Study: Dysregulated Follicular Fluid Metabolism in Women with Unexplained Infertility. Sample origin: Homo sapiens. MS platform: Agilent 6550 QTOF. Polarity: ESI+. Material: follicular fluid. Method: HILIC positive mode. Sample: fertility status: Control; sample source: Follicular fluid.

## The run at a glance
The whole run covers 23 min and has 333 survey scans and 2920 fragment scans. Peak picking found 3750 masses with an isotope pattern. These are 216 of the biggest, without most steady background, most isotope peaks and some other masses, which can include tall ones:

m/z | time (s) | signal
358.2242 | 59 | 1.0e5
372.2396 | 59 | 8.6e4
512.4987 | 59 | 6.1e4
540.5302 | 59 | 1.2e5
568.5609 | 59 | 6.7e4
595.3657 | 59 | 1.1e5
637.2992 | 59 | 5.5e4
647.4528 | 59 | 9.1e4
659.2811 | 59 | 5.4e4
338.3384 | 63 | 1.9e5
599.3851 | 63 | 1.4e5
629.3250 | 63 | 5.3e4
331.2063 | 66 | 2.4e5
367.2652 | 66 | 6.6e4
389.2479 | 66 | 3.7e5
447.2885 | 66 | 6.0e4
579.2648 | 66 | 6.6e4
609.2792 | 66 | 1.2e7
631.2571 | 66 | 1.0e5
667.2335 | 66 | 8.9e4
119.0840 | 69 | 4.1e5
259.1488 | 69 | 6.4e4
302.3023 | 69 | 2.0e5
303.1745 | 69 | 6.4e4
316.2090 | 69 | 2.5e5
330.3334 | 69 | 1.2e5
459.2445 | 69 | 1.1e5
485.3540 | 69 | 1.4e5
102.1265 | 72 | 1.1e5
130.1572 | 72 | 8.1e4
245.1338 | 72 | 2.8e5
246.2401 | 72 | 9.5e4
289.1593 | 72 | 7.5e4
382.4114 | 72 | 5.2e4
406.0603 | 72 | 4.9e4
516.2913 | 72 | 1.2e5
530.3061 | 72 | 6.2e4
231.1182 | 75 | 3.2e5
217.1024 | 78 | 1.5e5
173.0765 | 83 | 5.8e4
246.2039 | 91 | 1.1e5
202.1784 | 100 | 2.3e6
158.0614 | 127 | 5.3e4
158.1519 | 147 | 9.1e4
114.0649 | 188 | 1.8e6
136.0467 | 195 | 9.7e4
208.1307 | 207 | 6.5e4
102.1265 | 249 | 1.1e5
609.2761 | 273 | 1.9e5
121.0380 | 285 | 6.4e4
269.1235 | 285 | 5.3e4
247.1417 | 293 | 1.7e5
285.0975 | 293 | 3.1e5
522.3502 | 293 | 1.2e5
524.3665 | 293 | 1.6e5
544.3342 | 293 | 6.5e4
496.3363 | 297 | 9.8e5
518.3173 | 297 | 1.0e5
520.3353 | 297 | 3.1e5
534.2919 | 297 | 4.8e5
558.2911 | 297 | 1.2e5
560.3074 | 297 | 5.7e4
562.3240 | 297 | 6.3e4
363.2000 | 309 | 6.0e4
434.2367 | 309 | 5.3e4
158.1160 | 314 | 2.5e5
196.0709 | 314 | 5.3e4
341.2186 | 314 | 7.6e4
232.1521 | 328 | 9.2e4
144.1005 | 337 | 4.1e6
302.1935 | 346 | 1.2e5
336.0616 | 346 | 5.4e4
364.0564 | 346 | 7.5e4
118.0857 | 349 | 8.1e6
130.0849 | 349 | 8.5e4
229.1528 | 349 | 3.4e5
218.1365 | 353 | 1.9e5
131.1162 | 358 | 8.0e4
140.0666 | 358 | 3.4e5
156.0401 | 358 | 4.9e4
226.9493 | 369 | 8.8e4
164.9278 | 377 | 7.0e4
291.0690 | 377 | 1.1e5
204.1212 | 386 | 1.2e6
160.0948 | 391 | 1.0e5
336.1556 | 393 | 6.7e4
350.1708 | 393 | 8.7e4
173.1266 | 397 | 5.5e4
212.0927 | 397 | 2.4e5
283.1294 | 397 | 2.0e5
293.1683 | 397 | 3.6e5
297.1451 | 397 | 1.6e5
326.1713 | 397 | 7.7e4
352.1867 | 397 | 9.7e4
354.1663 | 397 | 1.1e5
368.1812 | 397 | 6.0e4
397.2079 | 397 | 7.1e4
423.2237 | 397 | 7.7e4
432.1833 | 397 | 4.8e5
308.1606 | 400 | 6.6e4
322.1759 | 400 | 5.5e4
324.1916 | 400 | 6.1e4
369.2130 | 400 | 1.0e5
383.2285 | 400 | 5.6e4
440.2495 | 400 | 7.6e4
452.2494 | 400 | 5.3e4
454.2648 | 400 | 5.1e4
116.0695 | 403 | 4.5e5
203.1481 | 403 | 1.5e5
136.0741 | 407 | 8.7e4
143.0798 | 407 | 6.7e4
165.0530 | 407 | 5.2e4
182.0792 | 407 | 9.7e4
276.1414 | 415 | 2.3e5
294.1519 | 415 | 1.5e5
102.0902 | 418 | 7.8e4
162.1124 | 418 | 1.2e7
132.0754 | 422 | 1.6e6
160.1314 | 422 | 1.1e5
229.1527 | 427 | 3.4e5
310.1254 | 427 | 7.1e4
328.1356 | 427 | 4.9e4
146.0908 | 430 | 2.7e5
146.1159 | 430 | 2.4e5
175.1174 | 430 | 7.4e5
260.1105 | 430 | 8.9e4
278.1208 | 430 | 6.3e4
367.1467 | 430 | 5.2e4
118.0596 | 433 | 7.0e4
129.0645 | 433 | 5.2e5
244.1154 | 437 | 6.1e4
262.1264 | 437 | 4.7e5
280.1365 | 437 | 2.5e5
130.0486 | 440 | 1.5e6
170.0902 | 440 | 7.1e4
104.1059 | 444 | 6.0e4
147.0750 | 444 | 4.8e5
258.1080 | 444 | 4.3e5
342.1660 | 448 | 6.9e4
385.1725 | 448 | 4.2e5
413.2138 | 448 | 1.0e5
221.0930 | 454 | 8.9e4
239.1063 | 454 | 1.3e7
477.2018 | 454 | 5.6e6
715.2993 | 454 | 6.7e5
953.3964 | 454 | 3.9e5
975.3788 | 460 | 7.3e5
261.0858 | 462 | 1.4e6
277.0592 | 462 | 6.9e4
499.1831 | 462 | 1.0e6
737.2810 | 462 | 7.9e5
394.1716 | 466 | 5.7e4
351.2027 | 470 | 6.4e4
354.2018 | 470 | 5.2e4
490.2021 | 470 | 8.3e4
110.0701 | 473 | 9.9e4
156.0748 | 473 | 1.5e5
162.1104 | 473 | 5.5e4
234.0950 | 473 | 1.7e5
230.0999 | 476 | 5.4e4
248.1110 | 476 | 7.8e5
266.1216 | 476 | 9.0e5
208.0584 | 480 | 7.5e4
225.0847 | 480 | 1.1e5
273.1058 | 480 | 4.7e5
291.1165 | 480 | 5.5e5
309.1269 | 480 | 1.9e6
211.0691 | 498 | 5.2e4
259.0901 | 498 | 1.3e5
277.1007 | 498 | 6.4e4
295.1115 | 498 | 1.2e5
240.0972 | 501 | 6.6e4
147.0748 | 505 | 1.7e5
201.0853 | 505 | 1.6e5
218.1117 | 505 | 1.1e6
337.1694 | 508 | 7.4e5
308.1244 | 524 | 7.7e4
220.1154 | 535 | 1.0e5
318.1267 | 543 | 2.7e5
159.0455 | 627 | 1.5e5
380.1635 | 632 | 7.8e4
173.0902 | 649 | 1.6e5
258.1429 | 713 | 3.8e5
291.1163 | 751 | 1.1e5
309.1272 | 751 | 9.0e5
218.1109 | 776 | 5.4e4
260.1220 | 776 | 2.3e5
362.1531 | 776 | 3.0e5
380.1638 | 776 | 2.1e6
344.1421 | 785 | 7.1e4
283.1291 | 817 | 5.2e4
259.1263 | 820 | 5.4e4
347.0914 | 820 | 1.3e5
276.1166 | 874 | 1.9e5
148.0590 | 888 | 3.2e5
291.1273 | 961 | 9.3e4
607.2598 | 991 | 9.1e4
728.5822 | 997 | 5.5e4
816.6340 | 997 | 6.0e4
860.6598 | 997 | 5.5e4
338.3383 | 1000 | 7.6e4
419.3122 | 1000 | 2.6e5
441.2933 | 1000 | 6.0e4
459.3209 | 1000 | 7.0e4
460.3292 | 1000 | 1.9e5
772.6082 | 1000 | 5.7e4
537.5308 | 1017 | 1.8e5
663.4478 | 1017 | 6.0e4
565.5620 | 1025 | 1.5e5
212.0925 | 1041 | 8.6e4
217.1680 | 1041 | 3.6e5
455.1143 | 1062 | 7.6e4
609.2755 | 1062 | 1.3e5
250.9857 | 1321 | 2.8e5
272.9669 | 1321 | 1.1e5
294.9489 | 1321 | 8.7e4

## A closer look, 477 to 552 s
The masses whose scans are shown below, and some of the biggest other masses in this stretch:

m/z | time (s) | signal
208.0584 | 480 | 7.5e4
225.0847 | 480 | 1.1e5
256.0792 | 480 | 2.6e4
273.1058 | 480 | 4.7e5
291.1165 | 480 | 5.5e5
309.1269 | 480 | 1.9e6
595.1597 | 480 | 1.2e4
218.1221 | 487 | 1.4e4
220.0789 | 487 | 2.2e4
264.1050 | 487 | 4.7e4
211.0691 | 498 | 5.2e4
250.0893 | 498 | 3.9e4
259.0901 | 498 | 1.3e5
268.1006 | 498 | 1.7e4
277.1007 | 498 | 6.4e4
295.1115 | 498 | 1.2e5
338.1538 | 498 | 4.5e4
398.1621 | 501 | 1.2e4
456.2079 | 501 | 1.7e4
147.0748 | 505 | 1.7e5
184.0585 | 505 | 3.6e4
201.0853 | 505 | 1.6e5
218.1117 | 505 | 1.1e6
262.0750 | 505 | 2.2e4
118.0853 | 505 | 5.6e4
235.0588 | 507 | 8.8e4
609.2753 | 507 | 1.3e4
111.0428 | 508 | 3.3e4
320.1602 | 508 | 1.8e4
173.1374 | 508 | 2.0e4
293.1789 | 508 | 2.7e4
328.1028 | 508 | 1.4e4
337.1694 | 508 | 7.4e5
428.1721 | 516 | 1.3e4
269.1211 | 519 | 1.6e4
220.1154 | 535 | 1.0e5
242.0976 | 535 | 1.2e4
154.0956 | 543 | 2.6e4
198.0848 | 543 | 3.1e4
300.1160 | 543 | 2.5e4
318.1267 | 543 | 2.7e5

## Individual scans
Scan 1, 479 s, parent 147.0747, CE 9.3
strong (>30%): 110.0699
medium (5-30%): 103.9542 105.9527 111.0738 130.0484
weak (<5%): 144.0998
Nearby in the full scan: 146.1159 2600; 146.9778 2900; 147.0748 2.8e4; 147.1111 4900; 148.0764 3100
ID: Tentative composition C5H11N2O3+. This ion alone may not settle the call.

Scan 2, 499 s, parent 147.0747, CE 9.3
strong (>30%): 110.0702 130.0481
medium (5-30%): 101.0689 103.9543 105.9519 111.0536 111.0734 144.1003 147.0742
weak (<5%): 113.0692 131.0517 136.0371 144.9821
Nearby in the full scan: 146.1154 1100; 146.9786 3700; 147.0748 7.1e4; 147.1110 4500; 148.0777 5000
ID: Composition C5H11N2O3+; not identified further. May be an in-source fragment. Much of the strong signal is not assigned to this ion.

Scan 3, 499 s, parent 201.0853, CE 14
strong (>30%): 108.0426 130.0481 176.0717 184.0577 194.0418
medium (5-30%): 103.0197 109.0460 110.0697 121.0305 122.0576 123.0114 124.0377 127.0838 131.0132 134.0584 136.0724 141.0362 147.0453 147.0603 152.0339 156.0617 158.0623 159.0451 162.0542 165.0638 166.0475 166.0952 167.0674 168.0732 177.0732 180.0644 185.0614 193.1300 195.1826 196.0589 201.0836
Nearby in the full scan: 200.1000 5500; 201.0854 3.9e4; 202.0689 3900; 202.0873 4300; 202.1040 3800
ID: Composition C8H13N2O4+; not identified further. This ion alone may not settle the call. Much of the strong signal is not assigned to this ion.

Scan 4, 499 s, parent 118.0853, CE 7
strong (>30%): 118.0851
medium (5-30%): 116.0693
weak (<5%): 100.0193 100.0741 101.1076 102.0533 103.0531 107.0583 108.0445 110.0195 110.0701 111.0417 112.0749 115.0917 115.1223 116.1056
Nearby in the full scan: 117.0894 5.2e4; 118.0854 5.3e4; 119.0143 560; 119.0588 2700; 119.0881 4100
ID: Composition C5H12NO2+; not identified further.

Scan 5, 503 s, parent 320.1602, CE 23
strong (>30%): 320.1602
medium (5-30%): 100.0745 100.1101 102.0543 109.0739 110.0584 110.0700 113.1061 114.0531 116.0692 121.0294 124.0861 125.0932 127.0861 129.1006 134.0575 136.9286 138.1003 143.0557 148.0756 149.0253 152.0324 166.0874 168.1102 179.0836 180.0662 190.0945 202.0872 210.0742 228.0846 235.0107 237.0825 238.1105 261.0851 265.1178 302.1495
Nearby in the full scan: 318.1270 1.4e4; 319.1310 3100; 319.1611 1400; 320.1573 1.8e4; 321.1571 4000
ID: Mass differences fit H2O to 302.1495. Small ions: 127.0861 C6H11N2O+, 116.0692 C5H10NO2+, 114.0531 C5H8NO2+, 113.1061 C6H13N2+, 110.0700 C5H8N3+, 102.0543 C4H8NO2+. Commonly read as 110.0700 (histidine immonium), though other structures fit. Formula: undetermined. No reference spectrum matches.

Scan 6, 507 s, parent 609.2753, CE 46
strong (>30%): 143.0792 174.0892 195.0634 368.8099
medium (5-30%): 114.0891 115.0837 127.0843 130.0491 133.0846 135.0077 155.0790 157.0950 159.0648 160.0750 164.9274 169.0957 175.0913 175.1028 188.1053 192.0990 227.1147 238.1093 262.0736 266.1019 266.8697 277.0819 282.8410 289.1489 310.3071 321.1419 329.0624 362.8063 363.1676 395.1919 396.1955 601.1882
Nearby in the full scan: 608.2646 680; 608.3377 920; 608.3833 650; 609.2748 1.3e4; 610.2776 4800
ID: Tentatively Reserpine, COC(=O)C1C2CC3c4[nH]c5cc(OC)ccc5c4CCN3CC2CC(OC(=O)c2cc(OC)c(OC)c(OC)c2)C1OC (C33H40N2O9, [M+H]+). Estimated probability 0.60.
Peaks: 130.0491 C5H8NO3+; 157.0950 C7H13N2O2+; 159.0648 C7H11O4+; 160.0750 C10H10NO+; 169.0957 C8H13N2O2+; 174.0892 C11H12NO+; 188.1053 C12H14NO+; 195.0634 C10H11O4+; 227.1147 C14H15N2O+; 266.1019 C16H14N2O2+•; 321.1419 C16H21N2O5+; 329.0624 C17H13O7+; 363.1676 C22H23N2O3+; 395.1919 C23H27N2O4+
Candidates for C33H40N2O9 [M+H]+, with the chance of each: Reserpine, COC(=O)C1C2CC3c4[nH]c5cc(OC)ccc5c4CCN3CC2CC(OC(=O)c2cc(OC)c(OC)c(OC)c2)C1OC 0.60; Methoserpidine, COC(=O)C1C2CC3c4[nH]c5ccc(OC)cc5c4CCN3CC2CC(OC(=O)c2cc(OC)c(OC)c(OC)c2)C1OC 0.12; something else 0.28

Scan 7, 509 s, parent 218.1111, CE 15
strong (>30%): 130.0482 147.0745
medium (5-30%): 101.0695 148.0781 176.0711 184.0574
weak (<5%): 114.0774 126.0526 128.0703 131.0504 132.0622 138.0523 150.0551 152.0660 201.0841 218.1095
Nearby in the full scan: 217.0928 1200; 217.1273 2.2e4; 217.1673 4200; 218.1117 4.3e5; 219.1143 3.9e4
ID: Elutes with scan 3, and the two masses fit one molecule, C8H12N2O4, as [M+H]+ there and [M+NH4]+ here. The ion is then C8H16N3O4+.
Peaks: 101.0695 C4H9N2O+; 130.0482 C5H8NO3+ (C3H8N2O lost); 147.0745 C5H11N2O3+ (C3H5NO lost); 218.1095 precursor
Candidates for C8H15N3O4 [M+H]+, with the chance of each: Alanyl-l-glutamine, CC(N)C(=O)NC(CCC(N)=O)C(=O)O 0.13; 5-amino-2-(3-aminopropanoylamino)-5-oxopentanoic acid, NCCC(=O)NC(CCC(N)=O)C(=O)O (in silico) 0.04; something else 0.83

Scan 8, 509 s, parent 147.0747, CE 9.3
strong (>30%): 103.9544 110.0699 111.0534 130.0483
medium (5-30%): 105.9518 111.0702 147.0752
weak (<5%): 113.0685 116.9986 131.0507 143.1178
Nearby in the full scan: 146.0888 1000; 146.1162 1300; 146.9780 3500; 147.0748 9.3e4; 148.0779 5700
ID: Appears at about the same time as scan 7, whose fragments include this mass, so it may be a piece formed before the scan. Without that clue: Composition C5H11N2O3+; not identified further. May be an in-source fragment.

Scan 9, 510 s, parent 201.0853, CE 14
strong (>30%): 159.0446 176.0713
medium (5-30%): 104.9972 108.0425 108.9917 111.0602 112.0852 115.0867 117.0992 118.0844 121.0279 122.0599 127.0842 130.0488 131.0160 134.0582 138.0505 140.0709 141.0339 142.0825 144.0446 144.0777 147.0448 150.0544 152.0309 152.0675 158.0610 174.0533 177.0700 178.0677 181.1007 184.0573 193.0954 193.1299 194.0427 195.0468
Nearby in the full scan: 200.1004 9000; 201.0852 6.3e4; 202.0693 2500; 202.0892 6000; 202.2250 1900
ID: Comes out with scan 7, and the two masses fit one molecule, C8H15N3O4, as [M+H]+ there and [M+H-NH3]+ here. That would make the ion C8H13N2O4+.

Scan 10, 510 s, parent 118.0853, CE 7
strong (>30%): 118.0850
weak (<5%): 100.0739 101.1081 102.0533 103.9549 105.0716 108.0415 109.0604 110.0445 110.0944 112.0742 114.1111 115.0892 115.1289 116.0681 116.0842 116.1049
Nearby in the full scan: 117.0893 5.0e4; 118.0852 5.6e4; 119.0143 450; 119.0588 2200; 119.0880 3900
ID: Composition C5H12NO2+; not identified further.

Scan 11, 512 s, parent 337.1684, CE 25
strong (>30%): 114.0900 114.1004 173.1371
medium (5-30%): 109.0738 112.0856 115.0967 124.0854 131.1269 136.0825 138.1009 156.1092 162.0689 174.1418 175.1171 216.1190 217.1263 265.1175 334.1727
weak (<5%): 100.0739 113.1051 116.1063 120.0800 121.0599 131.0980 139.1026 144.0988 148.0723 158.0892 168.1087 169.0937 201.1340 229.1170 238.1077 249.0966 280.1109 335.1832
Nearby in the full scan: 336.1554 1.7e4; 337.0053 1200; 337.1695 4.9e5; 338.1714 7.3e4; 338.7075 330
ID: Mass differences fit C6H10O5 to 175.1171. Small ions: 138.1009 C7H12N3+, 124.0854 C6H10N3+, 115.0967 C4H11N4+, 112.0856 C5H10N3+. Formula: undetermined. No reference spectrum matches.

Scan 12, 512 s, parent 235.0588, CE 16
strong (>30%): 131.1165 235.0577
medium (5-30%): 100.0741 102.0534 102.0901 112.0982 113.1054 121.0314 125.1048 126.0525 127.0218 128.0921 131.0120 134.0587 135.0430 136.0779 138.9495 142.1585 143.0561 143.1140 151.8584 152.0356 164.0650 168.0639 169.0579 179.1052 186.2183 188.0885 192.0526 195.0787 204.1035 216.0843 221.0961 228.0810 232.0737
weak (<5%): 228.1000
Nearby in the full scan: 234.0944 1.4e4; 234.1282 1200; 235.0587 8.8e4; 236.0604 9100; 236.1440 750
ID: Small ions: 102.0534 C4H8NO2+. Formula: undetermined. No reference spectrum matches.

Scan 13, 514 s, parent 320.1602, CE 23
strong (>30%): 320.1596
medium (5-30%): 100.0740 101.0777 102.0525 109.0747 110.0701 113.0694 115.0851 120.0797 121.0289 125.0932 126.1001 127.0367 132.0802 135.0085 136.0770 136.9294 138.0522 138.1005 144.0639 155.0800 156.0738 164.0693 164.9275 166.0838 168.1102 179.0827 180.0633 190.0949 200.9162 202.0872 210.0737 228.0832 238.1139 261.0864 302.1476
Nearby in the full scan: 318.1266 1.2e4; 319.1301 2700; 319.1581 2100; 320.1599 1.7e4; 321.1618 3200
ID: Mass differences fit C3H9N to 261.0864. Small ions: 144.0639 C6H10NO3+, 138.1005 C7H12N3+, 132.0802 C9H10N+, 120.0797 C8H10N+, 115.0851 C5H11N2O+, 113.0694 C5H9N2O+, 110.0701 C5H8N3+, 109.0747 C6H9N2+. Commonly read as 120.0797 (phenylalanine immonium), 110.0701 (histidine immonium), though other structures fit. Formula: undetermined. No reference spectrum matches.

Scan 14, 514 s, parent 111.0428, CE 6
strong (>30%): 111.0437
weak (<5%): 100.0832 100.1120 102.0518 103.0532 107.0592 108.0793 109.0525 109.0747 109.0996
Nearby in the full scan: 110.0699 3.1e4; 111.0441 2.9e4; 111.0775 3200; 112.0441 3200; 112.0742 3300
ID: Formula: undetermined. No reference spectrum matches.

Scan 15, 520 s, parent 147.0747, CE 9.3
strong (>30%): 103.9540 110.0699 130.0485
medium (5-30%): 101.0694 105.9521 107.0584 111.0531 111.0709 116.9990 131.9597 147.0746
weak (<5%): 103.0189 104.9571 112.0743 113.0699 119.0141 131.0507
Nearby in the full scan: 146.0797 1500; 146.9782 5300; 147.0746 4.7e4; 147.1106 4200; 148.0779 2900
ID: Appears at about the same time as scan 7, which has this ion among its fragments, so it may be a piece formed before the scan. From this scan alone: Tentative composition C5H11N2O3+. This ion alone may not settle the call.

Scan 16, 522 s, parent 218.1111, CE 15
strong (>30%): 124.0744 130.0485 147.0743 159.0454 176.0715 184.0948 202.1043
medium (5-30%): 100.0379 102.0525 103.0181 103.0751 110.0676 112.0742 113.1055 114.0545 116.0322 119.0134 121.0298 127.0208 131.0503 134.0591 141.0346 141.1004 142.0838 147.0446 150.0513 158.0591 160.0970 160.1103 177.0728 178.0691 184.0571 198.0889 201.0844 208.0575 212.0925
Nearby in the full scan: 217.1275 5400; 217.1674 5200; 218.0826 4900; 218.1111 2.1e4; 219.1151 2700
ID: This mass peaks at the same time as that of scan 3, and the two masses fit one molecule, C8H12N2O4, as [M+H]+ there and [M+NH4]+ here. So this ion is probably C8H16N3O4+.

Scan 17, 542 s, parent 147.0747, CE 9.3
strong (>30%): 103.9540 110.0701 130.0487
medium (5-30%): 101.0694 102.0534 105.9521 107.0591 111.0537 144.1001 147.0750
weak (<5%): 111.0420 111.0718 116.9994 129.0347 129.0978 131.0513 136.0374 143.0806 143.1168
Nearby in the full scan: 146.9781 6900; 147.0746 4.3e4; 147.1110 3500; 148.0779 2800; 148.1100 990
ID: This mass peaks at the same time as that of scan 7, whose fragments include this mass, so it may be a piece broken off in the ion source. From this scan alone: Tentative composition C5H11N2O3+. This ion alone may not settle the call. Much of the strong signal is not assigned to this ion.

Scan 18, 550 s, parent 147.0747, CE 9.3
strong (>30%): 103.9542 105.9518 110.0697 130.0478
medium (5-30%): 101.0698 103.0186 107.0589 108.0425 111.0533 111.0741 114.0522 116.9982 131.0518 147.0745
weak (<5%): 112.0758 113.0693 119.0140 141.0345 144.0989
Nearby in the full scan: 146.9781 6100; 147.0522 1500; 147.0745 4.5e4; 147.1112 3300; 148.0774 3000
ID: This mass peaks at the same time as that of scan 7, whose fragments include this mass, so it may be a piece formed before the scan. From this scan alone: Tentative composition C5H11N2O3+. This ion alone may not settle the call.

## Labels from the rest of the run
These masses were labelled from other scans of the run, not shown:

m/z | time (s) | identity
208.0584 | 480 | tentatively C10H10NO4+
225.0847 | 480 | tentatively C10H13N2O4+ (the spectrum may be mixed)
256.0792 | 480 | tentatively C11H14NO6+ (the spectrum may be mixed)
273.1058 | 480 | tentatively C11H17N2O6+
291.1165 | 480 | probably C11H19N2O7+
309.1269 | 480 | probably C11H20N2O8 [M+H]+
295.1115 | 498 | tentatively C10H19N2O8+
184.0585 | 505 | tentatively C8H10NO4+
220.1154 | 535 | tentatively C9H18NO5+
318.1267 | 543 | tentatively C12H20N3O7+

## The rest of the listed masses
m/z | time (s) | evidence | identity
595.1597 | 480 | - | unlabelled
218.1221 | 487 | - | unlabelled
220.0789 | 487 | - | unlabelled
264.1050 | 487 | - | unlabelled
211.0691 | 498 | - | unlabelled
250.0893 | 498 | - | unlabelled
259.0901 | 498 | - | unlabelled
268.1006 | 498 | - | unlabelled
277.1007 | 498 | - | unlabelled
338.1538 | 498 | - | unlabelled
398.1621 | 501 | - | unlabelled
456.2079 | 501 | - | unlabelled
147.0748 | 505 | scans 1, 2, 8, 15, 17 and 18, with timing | C5H11N2O3+, probably an in-source fragment of the molecule that gives 218.1117 (C8H15N3O4)
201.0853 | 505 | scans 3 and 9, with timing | probably [M+H-NH3]+ of the molecule that gives 218.1117 (C8H15N3O4)
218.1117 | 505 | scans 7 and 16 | probably C8H15N3O4 [M+H]+
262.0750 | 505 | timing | probably [M+2Na-H]+ of the molecule that gives 218.1117 (C8H15N3O4)
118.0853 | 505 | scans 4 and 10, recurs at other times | probably C5H12NO2+ (perhaps background, or a peak's tail)
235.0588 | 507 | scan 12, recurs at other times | unlabelled (perhaps background, or a peak's tail)
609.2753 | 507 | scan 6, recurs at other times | tentatively Reserpine, C33H40N2O9 [M+H]+, often an added standard (perhaps background, or a peak's tail)
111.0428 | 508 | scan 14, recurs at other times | unlabelled (perhaps background, or a peak's tail)
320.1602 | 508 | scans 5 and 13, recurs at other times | unlabelled (perhaps background, or a peak's tail)
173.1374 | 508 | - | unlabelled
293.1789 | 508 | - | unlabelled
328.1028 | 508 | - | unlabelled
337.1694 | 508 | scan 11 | unlabelled
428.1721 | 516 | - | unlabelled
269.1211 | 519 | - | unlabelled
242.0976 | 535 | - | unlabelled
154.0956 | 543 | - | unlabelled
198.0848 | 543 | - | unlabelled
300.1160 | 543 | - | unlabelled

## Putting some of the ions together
- At 505 s, 4 masses probably come from one molecule, C8H15N3O4: 218.1117 [M+H]+, 262.0750 [M+2Na-H]+, 201.0853 [M+H-NH3]+ and 147.0748 fragment.